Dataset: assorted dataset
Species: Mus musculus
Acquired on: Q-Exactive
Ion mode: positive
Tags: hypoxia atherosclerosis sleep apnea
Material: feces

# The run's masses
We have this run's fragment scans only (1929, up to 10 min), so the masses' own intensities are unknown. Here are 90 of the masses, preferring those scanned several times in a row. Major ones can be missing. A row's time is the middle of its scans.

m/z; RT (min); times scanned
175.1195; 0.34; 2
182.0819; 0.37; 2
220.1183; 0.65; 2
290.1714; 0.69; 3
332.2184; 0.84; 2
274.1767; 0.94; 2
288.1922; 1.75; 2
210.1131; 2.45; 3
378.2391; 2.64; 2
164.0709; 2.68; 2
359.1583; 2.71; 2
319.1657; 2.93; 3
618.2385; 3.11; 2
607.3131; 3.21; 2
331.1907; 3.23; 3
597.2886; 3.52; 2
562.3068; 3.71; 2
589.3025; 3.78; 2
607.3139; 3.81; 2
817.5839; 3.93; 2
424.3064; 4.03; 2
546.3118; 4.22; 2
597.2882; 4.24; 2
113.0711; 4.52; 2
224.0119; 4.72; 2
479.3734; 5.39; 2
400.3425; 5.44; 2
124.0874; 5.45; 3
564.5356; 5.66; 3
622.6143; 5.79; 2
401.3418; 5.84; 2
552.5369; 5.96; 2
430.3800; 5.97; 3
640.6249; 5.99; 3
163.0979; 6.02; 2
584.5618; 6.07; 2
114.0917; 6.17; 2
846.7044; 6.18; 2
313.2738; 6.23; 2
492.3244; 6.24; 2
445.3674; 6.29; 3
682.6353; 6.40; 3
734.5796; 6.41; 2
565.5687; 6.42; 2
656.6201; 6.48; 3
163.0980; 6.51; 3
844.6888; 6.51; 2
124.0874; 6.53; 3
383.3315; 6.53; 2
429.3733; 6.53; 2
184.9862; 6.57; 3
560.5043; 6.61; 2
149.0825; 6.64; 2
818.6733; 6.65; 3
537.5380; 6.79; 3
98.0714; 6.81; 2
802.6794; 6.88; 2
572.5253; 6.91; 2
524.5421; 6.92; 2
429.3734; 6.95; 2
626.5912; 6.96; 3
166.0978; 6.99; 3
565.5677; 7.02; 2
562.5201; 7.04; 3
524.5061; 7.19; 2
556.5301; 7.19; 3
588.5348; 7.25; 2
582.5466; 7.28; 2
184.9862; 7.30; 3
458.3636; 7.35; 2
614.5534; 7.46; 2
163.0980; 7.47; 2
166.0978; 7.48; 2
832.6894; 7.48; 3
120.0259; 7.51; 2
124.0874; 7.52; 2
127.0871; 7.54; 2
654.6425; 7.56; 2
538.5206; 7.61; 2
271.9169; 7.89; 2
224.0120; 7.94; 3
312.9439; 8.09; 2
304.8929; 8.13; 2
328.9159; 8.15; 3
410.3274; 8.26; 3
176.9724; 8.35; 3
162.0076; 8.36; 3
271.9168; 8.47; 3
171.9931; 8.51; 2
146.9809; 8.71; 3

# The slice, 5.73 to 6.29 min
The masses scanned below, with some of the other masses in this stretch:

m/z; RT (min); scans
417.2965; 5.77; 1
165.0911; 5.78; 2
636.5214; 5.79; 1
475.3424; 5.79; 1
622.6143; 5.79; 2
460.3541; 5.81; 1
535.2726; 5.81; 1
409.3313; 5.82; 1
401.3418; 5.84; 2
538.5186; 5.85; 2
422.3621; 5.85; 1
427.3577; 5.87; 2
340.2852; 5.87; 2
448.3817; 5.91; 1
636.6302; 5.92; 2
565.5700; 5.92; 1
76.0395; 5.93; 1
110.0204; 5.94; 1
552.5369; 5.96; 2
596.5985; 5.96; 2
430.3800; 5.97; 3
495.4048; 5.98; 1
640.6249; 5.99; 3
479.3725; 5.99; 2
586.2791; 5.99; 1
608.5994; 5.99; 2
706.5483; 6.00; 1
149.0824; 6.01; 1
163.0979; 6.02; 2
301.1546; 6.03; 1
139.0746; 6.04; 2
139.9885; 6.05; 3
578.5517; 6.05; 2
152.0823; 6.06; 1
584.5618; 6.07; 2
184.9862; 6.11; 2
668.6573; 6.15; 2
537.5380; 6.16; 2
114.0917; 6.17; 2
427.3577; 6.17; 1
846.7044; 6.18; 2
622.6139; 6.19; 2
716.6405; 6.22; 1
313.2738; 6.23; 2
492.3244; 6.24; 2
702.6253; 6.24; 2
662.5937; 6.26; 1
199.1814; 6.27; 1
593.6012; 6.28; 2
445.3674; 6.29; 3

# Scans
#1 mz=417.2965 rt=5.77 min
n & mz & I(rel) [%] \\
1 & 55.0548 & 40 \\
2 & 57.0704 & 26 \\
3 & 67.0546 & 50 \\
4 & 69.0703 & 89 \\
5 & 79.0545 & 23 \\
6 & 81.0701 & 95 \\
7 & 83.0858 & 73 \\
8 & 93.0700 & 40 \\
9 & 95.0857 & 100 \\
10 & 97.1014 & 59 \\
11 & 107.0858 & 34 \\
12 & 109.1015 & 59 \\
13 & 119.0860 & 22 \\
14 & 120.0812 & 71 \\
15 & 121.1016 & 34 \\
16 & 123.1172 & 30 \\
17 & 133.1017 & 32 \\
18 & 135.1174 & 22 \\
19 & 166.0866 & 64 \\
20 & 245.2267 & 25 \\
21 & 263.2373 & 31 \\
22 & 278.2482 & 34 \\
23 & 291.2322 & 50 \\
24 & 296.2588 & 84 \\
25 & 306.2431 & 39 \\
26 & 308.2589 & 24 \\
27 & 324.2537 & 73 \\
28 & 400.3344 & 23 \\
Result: Ion formula probably C21H41N2O6+. This spectrum alone may not be enough to confirm it. Estimated probability 0.58.
Ranked candidates for C21H40N2O6 [M+H]+: CCCCCCCCCCCCCC(O)CC(=O)NCC(=O)NC(CO)C(=O)O (in silico) (11%) | something else (89%)
Peak assignments: 55.0548 = C4H7+ | 57.0704 = C4H9+ | 67.0546 = C5H7+ | 69.0703 = C5H9+ | 79.0545 = C6H7+ | 81.0701 = C6H9+ | 83.0858 = C6H11+ | 93.0700 = C7H9+ | 95.0857 = C7H11+ | 97.1014 = C7H13+ | 107.0858 = C8H11+ | 109.1015 = C8H13+ | 119.0860 = C9H11+ | 120.0812 = C8H10N+ | 121.1016 = C9H13+ | 123.1172 = C9H15+ | 133.1017 = C10H13+ | 135.1174 = C10H15+ | 166.0866 = C9H12NO2+ | 245.2267 = C18H29+ | 263.2373 = C18H31O+ | 278.2482 = C18H32NO+ | 291.2322 = C19H31O2+ | 296.2588 = C18H34NO2+ | 306.2431 = C19H32NO2+ | 308.2589 = C19H34NO2+ | 324.2537 = C19H34NO3+ (C2H7NO3 lost)

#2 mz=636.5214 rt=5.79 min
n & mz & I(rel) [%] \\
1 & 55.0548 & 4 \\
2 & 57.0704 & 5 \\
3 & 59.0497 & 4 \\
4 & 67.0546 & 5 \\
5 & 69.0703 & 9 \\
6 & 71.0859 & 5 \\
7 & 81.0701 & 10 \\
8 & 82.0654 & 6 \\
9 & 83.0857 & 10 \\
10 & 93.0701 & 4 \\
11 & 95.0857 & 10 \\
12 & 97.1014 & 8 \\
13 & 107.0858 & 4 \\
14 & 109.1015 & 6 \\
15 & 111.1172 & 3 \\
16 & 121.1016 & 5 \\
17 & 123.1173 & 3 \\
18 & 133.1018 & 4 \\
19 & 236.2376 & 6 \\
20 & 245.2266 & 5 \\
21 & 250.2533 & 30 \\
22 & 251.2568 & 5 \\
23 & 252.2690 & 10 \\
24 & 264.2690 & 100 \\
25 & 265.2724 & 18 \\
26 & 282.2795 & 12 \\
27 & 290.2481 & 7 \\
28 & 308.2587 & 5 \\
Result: Ion formula probably C38H70NO6+. Estimated probability 0.51.
Ranked candidates for C38H69NO6 [M+H]+: CCCCCCCCCCCCCC=CC(O)C(CO)NC(=O)CCCCCCC1C(O)CC(=O)C1C=CC(O)CCCCC (10%) | something else (90%)
Peak assignments: 57.0704 = C4H9+ | 59.0497 = C3H7O+ | 67.0546 = C5H7+ | 69.0703 = C5H9+ | 71.0859 = C5H11+ | 81.0701 = C6H9+ | 82.0654 = C5H8N+ | 83.0857 = C6H11+ | 93.0701 = C7H9+ | 95.0857 = C7H11+ | 97.1014 = C7H13+ | 109.1015 = C8H13+ | 121.1016 = C9H13+ | 236.2376 = C16H30N+ | 245.2266 = C18H29+ | 250.2533 = C17H32N+ | 252.2690 = C17H34N+ | 264.2690 = C18H34N+ | 282.2795 = C18H36NO+ | 290.2481 = C19H32NO+ | 308.2587 = C19H34NO2+

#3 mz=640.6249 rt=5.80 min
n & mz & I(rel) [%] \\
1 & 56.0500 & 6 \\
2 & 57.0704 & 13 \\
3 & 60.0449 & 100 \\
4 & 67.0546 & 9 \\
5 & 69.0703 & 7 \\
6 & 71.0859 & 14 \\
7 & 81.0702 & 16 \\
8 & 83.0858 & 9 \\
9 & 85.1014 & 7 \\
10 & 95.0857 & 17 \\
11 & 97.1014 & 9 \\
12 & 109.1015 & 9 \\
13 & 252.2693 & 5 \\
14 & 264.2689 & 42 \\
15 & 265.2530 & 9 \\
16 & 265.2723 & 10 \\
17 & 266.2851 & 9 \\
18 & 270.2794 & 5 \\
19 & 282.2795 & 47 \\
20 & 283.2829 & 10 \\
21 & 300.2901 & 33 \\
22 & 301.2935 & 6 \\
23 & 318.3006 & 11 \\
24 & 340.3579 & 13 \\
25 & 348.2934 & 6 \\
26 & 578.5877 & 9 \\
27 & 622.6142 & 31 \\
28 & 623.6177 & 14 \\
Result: A weak lead: Cer 40:0;O3, C40H81NO4, [M+H]+. Estimated probability 0.51.
Peak assignments: 56.0500 = C3H6N+ | 57.0704 = C4H9+ | 60.0449 = C2H6NO+ | 67.0546 = C5H7+ | 69.0703 = C5H9+ | 71.0859 = C5H11+ | 81.0702 = C6H9+ | 83.0858 = C6H11+ | 85.1014 = C6H13+ | 95.0857 = C7H11+ | 97.1014 = C7H13+ | 109.1015 = C8H13+ | 252.2693 = C17H34N+ | 264.2689 = C18H34N+ | 265.2530 = C18H33O+ | 266.2851 = C18H36N+ | 270.2794 = C17H36NO+ | 282.2795 = C18H36NO+ | 300.2901 = C18H38NO2+ | 318.3006 = C18H40NO3+ | 340.3579 = C22H46NO+ | 578.5877 = C38H76NO2+ (C2H6O2 lost) | 622.6142 = C40H80NO3+ (H2O lost)

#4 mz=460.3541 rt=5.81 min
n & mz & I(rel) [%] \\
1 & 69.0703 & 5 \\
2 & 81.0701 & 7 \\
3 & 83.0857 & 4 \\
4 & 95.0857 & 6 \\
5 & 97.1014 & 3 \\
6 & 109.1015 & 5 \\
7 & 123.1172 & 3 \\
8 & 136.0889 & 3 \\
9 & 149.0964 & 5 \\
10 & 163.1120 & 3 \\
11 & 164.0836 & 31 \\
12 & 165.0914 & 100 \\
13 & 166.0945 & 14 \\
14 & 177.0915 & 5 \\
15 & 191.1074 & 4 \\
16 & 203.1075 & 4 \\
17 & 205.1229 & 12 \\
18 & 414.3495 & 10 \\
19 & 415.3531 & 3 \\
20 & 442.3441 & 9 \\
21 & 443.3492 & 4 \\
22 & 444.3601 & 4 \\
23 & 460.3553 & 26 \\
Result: Formula candidates: C27H46N3O3+ 0.89; C25H51NO4P+ 0.10. Top candidate: [M+H]+ of C27H45N3O3. If C27H46N3O3+: peaks explained: 442.3441 C27H44N3O2+, 414.3495 C26H44N3O+, 205.1229 C13H17O2+, 203.1075 C13H15O2+, 177.0915 C11H13O2+, 165.0914 C10H13O2+, 149.0964 C10H13O+, 109.1015 C8H13+, 95.0857 C7H11+, 81.0701 C6H9+, 69.0703 C5H9+.

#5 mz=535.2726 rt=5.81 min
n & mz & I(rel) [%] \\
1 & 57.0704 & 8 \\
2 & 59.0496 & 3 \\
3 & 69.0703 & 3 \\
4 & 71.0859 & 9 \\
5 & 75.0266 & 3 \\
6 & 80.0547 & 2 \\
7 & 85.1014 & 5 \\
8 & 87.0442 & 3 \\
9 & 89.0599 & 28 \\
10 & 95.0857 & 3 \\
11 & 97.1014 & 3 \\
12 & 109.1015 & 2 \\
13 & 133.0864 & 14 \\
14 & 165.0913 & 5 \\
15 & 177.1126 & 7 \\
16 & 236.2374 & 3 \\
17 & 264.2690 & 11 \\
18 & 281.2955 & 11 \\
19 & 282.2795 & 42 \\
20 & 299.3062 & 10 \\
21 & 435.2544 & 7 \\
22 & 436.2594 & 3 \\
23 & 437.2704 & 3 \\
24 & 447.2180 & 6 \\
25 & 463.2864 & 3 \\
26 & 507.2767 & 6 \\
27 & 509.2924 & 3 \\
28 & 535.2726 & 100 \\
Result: Small ions: 133.0864 C6H13O3+, 109.1015 C8H13+, 97.1014 C7H13+, 95.0857 C7H11+, 89.0599 C4H9O2+, 87.0442 C4H7O2+, 85.1014 C6H13+, 71.0859 C5H11+, 69.0703 C5H9+, 59.0496 C3H7O+, 57.0704 C4H9+.

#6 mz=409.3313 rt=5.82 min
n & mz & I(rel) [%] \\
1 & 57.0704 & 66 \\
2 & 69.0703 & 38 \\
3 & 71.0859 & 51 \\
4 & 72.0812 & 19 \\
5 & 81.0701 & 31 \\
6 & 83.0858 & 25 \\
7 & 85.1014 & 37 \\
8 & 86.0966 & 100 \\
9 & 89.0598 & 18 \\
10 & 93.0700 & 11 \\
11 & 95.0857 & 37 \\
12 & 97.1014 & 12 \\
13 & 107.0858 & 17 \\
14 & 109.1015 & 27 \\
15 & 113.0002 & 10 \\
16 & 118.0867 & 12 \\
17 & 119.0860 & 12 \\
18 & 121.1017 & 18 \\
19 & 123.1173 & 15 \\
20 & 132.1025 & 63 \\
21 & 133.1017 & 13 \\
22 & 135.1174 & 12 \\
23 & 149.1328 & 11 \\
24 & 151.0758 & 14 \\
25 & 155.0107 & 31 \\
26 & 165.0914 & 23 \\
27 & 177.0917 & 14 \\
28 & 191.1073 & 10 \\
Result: Small ions: 149.1328 C11H17+, 135.1174 C10H15+, 133.1017 C10H13+, 132.1025 C6H14NO2+, 123.1173 C9H15+, 121.1017 C9H13+, 119.0860 C9H11+, 118.0867 C5H12NO2+, 109.1015 C8H13+, 107.0858 C8H11+, 97.1014 C7H13+, 95.0857 C7H11+, 93.0700 C7H9+, 89.0598 C4H9O2+, 86.0966 C5H12N+, 85.1014 C6H13+, 83.0858 C6H11+, 81.0701 C6H9+, 72.0812 C4H10N+, 71.0859 C5H11+, 69.0703 C5H9+, 57.0704 C4H9+.

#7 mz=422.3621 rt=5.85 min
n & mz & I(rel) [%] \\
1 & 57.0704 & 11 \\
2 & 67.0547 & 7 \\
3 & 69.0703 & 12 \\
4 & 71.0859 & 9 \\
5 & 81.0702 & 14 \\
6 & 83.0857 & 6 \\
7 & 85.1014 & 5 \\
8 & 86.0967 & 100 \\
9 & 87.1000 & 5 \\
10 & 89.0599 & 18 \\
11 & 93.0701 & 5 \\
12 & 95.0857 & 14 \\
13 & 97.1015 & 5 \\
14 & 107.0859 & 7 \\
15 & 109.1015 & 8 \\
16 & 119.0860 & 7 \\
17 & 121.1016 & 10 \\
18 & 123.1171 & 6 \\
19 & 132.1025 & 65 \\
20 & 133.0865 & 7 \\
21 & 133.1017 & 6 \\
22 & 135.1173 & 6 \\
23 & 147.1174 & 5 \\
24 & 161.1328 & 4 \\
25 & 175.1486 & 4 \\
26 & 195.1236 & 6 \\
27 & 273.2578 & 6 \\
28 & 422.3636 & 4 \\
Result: Probably FA 20:2 amide of leucine, C26H47NO3, as [M+H]+. Estimated probability 0.79.
Peak assignments: 57.0704 = C4H9+ | 67.0547 = C5H7+ | 69.0703 = C5H9+ | 71.0859 = C5H11+ | 81.0702 = C6H9+ | 83.0857 = C6H11+ | 85.1014 = C6H13+ | 86.0967 = C5H12N+ | 93.0701 = C7H9+ | 95.0857 = C7H11+ | 97.1015 = C7H13+ | 107.0859 = C8H11+ | 109.1015 = C8H13+ | 119.0860 = C9H11+ | 121.1016 = C9H13+ | 123.1171 = C9H15+ | 132.1025 = C6H14NO2+ | 133.1017 = C10H13+ | 135.1173 = C10H15+ | 147.1174 = C11H15+ | 161.1328 = C12H17+ | 273.2578 = C20H33+ | 422.3636 = C26H48NO3+ (precursor)

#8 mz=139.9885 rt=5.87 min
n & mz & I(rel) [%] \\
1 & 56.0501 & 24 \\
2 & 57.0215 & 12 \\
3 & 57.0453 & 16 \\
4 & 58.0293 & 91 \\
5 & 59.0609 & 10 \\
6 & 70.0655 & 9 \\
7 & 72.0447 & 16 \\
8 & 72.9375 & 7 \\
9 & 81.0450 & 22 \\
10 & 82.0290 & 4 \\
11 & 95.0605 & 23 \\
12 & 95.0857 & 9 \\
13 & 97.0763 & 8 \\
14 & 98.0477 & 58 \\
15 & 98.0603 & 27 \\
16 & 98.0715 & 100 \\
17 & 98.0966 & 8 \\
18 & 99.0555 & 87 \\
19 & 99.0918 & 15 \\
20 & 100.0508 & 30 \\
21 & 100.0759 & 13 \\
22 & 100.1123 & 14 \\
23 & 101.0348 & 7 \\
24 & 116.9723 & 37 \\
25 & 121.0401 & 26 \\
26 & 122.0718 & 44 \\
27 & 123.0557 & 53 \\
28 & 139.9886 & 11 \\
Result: No annotation.

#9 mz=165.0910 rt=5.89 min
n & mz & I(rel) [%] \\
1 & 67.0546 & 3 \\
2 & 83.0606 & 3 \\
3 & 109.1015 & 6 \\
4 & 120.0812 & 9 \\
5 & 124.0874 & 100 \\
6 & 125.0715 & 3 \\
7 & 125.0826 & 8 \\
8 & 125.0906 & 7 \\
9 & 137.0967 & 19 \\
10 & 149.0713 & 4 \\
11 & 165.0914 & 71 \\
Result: Ion C10H13O2+, likely [M+H]+ of C10H12O2; structure open.

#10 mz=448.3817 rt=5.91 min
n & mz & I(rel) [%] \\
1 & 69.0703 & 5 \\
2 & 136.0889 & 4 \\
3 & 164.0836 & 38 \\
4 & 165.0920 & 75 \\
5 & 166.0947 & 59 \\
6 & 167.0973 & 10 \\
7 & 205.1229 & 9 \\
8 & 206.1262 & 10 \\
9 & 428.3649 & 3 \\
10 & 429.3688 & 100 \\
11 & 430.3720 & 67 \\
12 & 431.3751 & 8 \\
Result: Mass differences fit H2O to 430.3720. Small ions: 165.0920 C10H13O2+, 69.0703 C5H9+.

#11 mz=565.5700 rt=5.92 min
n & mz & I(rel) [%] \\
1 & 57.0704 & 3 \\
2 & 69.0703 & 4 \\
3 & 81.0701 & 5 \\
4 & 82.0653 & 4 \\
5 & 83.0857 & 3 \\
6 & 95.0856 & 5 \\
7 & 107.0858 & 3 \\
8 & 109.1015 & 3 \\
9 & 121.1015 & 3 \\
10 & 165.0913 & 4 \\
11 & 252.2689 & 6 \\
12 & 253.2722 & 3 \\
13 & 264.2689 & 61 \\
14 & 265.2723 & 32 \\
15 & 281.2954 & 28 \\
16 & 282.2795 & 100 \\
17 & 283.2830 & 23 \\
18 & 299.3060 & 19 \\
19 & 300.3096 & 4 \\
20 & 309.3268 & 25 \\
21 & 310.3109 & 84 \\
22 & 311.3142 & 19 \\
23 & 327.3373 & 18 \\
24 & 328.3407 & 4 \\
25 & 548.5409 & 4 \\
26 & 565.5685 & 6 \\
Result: Likely N-[2-(hexadecanoylamino)ethyl]octadecanamide, CCCCCCCCCCCCCCCCCC(=O)NCCNC(=O)CCCCCCCCCCCCCCC or a close isomer (C36H72N2O2, [M+H]+). Estimated probability 0.70.
Peak assignments: 81.0701 = C6H9+ | 82.0653 = C5H8N+ | 95.0856 = C7H11+ | 165.0913 = C10H13O2+ | 252.2689 = C17H34N+ | 264.2689 = C18H34N+ | 281.2954 = C18H37N2+ | 282.2795 = C18H36NO+ | 299.3060 = C18H39N2O+ | 309.3268 = C20H41N2+ | 310.3109 = C20H40NO+ | 327.3373 = C20H43N2O+ | 548.5409 = C36H70NO2+ (NH3 lost) | 565.5685 = C36H73N2O2+ (precursor)

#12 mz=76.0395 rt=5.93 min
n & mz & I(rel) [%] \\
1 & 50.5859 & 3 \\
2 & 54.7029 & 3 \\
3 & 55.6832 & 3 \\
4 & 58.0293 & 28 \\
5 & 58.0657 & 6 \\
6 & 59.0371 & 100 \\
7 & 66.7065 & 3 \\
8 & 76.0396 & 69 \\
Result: Ion C2H6NO2+, likely [M+H]+ of C2H5NO2; structure open. This scan alone may not settle the call. Estimated probability 0.92.
Ranked candidates for C2H5NO2 [M+H]+: aci-nitroethane, CC=[N+]([O-])O (19%) | Acetohydroxamic acid, CC(=O)NO (10%) | N-hydroxy-N-methylformamide, CN(O)C=O (4%) | N-methoxymethanimine oxide, C=[N+]([O-])OC (3%) | something else (64%)
Peak assignments: 58.0293 = C2H4NO+ (H2O lost) | 76.0396 = C2H6NO2+ (precursor)

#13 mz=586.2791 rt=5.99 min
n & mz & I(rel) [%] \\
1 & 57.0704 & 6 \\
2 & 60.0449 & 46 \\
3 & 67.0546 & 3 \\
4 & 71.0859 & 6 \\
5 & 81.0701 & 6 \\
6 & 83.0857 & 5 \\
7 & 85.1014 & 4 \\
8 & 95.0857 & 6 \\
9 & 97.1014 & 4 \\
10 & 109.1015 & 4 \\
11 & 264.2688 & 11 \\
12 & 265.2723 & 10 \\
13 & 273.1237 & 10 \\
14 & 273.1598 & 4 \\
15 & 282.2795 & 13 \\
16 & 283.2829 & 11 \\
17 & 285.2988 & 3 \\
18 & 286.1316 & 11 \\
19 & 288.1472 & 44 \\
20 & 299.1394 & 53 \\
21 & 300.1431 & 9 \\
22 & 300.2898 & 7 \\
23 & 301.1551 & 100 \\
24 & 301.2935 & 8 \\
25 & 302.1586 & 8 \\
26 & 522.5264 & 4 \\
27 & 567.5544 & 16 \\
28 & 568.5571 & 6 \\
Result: Small ions: 95.0857 C7H11+, 81.0701 C6H9+, 71.0859 C5H11+, 60.0449 C2H6NO+, 57.0704 C4H9+.

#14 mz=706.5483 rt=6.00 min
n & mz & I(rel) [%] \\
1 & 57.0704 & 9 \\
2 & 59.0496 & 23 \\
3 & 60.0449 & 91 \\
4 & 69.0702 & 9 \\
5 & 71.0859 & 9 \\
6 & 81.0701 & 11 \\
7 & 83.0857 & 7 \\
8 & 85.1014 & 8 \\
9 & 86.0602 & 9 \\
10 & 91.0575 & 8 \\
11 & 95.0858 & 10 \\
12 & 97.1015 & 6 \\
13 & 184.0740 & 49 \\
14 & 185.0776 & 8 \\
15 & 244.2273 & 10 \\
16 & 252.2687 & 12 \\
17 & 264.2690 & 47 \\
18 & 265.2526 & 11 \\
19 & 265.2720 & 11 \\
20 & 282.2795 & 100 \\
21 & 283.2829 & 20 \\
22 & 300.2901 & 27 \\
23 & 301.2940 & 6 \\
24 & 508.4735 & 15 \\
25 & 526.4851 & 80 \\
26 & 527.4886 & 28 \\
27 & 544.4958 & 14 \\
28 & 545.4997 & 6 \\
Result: Mass differences fit C6H10O5 to 544.4958, C6H12O6 to 526.4851. Formula candidates: C38H76NO10+ 0.71. If C38H76NO10+: peaks explained: 544.4958 C32H66NO5+, 526.4851 C32H64NO4+, 508.4735 C32H62NO3+, 300.2901 C18H38NO2+, 282.2795 C18H36NO+, 265.2526 C18H33O+, 264.2690 C18H34N+, 252.2687 C17H34N+, 244.2273 C14H30NO2+, 97.1015 C7H13+, 95.0858 C7H11+, 86.0602 C4H8NO+, 85.1014 C6H13+, 83.0857 C6H11+, 81.0701 C6H9+, 71.0859 C5H11+, 69.0702 C5H9+, 60.0449 C2H6NO+, 59.0496 C3H7O+, 57.0704 C4H9+.

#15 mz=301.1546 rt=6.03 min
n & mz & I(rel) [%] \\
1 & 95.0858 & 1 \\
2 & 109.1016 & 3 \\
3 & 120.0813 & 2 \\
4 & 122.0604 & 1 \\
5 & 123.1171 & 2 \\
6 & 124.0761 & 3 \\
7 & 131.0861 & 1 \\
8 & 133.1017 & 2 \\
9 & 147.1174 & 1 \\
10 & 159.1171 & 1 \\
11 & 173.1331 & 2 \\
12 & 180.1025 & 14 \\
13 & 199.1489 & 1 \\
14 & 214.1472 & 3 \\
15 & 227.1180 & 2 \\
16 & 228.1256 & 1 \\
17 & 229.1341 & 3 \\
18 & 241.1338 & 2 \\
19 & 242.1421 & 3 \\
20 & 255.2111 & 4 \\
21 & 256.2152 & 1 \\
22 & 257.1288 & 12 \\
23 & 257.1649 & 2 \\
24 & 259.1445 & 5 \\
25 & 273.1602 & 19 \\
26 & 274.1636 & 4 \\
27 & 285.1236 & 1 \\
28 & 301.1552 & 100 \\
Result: Composition C17H21N2O3+; not identified further. This scan alone may not settle the call. Estimated probability 0.96.
Peak assignments: 95.0858 = C7H11+ | 109.1016 = C8H13+ | 120.0813 = C8H10N+ | 122.0604 = C7H8NO+ | 123.1171 = C9H15+ | 124.0761 = C7H10NO+ | 131.0861 = C10H11+ | 133.1017 = C10H13+ | 147.1174 = C11H15+ | 159.1171 = C12H15+ | 173.1331 = C13H17+ | 180.1025 = C10H14NO2+ | 199.1489 = C15H19+ | 214.1472 = C14H18N2+• | 227.1180 = C14H15N2O+ (C3H6O2 lost) | 229.1341 = C14H17N2O+ (C3H4O2 lost) | 241.1338 = C15H17N2O+ (C2H4O2 lost) | 242.1421 = C15H18N2O+• | 257.1288 = C15H17N2O2+ (C2H4O lost) | 257.1649 = C16H21N2O+ (CO2 lost) | 259.1445 = C15H19N2O2+ (C2H2O lost) | 273.1602 = C16H21N2O2+ (CO lost) | 285.1236 = C16H17N2O3+ (CH4 lost) | 301.1552 = C17H21N2O3+ (precursor)

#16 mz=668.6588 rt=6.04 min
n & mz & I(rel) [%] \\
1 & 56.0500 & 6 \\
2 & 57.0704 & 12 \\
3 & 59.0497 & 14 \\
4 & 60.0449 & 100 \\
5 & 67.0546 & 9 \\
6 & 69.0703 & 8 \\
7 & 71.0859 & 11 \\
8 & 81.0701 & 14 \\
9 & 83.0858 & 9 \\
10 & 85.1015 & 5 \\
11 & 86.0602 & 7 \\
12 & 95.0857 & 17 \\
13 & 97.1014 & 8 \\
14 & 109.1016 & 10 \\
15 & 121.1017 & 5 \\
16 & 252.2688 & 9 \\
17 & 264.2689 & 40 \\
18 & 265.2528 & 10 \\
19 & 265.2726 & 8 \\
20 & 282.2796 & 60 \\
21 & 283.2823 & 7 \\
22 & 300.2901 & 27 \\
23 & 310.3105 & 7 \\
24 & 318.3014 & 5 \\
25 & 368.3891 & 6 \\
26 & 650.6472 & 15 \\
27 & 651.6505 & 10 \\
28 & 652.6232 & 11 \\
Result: Probably Cer 42:0;O3, C42H85NO4, as [M+H]+. Estimated probability 0.73.
Peak assignments: 56.0500 = C3H6N+ | 57.0704 = C4H9+ | 59.0497 = C3H7O+ | 60.0449 = C2H6NO+ | 67.0546 = C5H7+ | 69.0703 = C5H9+ | 71.0859 = C5H11+ | 81.0701 = C6H9+ | 83.0858 = C6H11+ | 85.1015 = C6H13+ | 86.0602 = C4H8NO+ | 95.0857 = C7H11+ | 97.1014 = C7H13+ | 109.1016 = C8H13+ | 121.1017 = C9H13+ | 252.2688 = C17H34N+ | 264.2689 = C18H34N+ | 265.2528 = C18H33O+ | 282.2796 = C18H36NO+ | 300.2901 = C18H38NO2+ | 310.3105 = C20H40NO+ | 318.3014 = C18H40NO3+ | 368.3891 = C24H50NO+ | 650.6472 = C42H84NO3+ (H2O lost) | 652.6232 = C41H82NO4+ (CH4 lost)

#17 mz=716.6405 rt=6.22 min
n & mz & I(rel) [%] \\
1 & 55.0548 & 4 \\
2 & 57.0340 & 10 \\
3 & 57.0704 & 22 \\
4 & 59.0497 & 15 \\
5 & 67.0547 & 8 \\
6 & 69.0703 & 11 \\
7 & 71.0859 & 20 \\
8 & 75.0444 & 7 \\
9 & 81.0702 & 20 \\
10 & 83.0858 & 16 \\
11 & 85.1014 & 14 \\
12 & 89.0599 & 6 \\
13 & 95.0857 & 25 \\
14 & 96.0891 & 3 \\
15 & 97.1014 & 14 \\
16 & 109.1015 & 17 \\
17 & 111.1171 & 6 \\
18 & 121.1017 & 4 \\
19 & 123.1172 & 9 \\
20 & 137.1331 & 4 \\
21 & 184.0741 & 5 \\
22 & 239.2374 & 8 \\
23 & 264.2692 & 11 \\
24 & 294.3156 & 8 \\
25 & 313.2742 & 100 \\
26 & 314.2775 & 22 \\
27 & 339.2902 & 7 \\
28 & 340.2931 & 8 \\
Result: Formula candidates: C42H86NO7+ 0.86. If C42H86NO7+: fragments: 339.2902 C21H39O3+, 313.2742 C19H37O3+, 294.3156 C20H40N+, 264.2692 C18H34N+, 239.2374 C16H31O+, 137.1331 C10H17+, 123.1172 C9H15+, 111.1171 C8H15+, 109.1015 C8H13+, 97.1014 C7H13+, 95.0857 C7H11+, 85.1014 C6H13+, 83.0858 C6H11+, 81.0702 C6H9+, 75.0444 C3H7O2+, 71.0859 C5H11+, 69.0703 C5H9+, 67.0547 C5H7+, 59.0497 C3H7O+, 57.0704 C4H9+, 57.0340 C3H5O+, 55.0548 C4H7+.

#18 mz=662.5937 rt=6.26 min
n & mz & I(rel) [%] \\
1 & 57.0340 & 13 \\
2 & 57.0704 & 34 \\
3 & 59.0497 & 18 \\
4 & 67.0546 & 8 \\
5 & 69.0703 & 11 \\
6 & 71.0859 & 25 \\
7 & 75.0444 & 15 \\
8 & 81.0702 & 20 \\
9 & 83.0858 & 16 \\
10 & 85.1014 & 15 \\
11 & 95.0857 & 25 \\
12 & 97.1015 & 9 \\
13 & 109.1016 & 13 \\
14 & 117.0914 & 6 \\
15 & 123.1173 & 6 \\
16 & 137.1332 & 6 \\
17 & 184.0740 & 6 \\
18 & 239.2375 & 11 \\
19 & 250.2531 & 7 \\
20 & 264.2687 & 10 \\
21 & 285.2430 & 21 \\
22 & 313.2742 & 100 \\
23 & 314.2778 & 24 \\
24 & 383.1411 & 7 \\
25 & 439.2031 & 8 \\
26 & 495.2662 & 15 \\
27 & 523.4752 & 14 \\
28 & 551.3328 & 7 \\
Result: Formula candidates: C38H80NO7+ 0.63. If C38H80NO7+: fragments: 313.2742 C19H37O3+, 285.2430 C17H33O3+, 264.2687 C18H34N+, 250.2531 C17H32N+, 239.2375 C16H31O+, 137.1332 C10H17+, 123.1173 C9H15+, 117.0914 C6H13O2+, 109.1016 C8H13+, 97.1015 C7H13+, 95.0857 C7H11+, 85.1014 C6H13+, 83.0858 C6H11+, 81.0702 C6H9+, 75.0444 C3H7O2+, 71.0859 C5H11+, 69.0703 C5H9+, 67.0546 C5H7+, 59.0497 C3H7O+, 57.0704 C4H9+, 57.0340 C3H5O+.

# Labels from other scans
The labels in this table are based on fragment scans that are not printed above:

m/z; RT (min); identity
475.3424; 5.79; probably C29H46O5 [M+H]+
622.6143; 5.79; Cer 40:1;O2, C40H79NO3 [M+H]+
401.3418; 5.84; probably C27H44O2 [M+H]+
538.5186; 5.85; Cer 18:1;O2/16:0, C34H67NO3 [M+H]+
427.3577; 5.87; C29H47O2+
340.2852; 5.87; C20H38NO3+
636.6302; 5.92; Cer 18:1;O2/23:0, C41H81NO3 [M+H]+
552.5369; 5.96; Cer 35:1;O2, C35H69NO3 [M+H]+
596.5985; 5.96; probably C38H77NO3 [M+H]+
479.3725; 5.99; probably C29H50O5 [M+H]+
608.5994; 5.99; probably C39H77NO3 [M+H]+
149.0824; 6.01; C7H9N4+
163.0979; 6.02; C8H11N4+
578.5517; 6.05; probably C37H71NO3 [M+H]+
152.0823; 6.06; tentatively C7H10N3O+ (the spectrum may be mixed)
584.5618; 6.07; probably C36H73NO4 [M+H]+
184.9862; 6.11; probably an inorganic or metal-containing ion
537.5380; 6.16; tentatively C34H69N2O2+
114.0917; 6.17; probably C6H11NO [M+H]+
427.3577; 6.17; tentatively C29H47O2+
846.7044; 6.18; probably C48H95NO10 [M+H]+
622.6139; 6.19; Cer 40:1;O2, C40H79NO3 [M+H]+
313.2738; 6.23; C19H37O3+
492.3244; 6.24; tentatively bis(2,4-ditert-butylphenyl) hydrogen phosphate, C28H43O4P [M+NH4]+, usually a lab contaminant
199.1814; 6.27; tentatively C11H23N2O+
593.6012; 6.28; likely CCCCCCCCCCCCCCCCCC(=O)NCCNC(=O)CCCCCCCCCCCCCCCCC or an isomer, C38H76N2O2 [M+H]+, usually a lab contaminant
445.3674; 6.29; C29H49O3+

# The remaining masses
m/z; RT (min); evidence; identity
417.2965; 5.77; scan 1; tentatively C21H41N2O6+
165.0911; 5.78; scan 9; probably C10H12O2 [M+H]+
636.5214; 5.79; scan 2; tentatively C38H70NO6+
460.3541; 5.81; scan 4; unknown
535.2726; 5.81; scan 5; unknown
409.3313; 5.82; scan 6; unknown
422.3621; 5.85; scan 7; likely FA 20:2 amide of leucine, C26H47NO3 [M+H]+
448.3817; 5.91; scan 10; unknown
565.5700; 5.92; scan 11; likely N-[2-(hexadecanoylamino)ethyl]octadecanamide or an isomer, C36H72N2O2 [M+H]+, usually a lab contaminant
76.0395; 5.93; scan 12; probably C2H5NO2 [M+H]+
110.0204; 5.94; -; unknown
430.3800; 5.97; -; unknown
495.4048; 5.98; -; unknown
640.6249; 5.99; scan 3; tentatively Cer 40:0;O3, C40H81NO4 [M+H]+
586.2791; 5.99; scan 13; unknown
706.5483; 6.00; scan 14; unknown
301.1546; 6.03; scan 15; probably C17H21N2O3+
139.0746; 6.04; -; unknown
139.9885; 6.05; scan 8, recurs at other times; unknown (perhaps background, or a peak's tail)
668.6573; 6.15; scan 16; likely Cer 42:0;O3, C42H85NO4 [M+H]+
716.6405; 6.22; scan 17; unknown
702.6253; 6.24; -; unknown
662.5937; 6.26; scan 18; unknown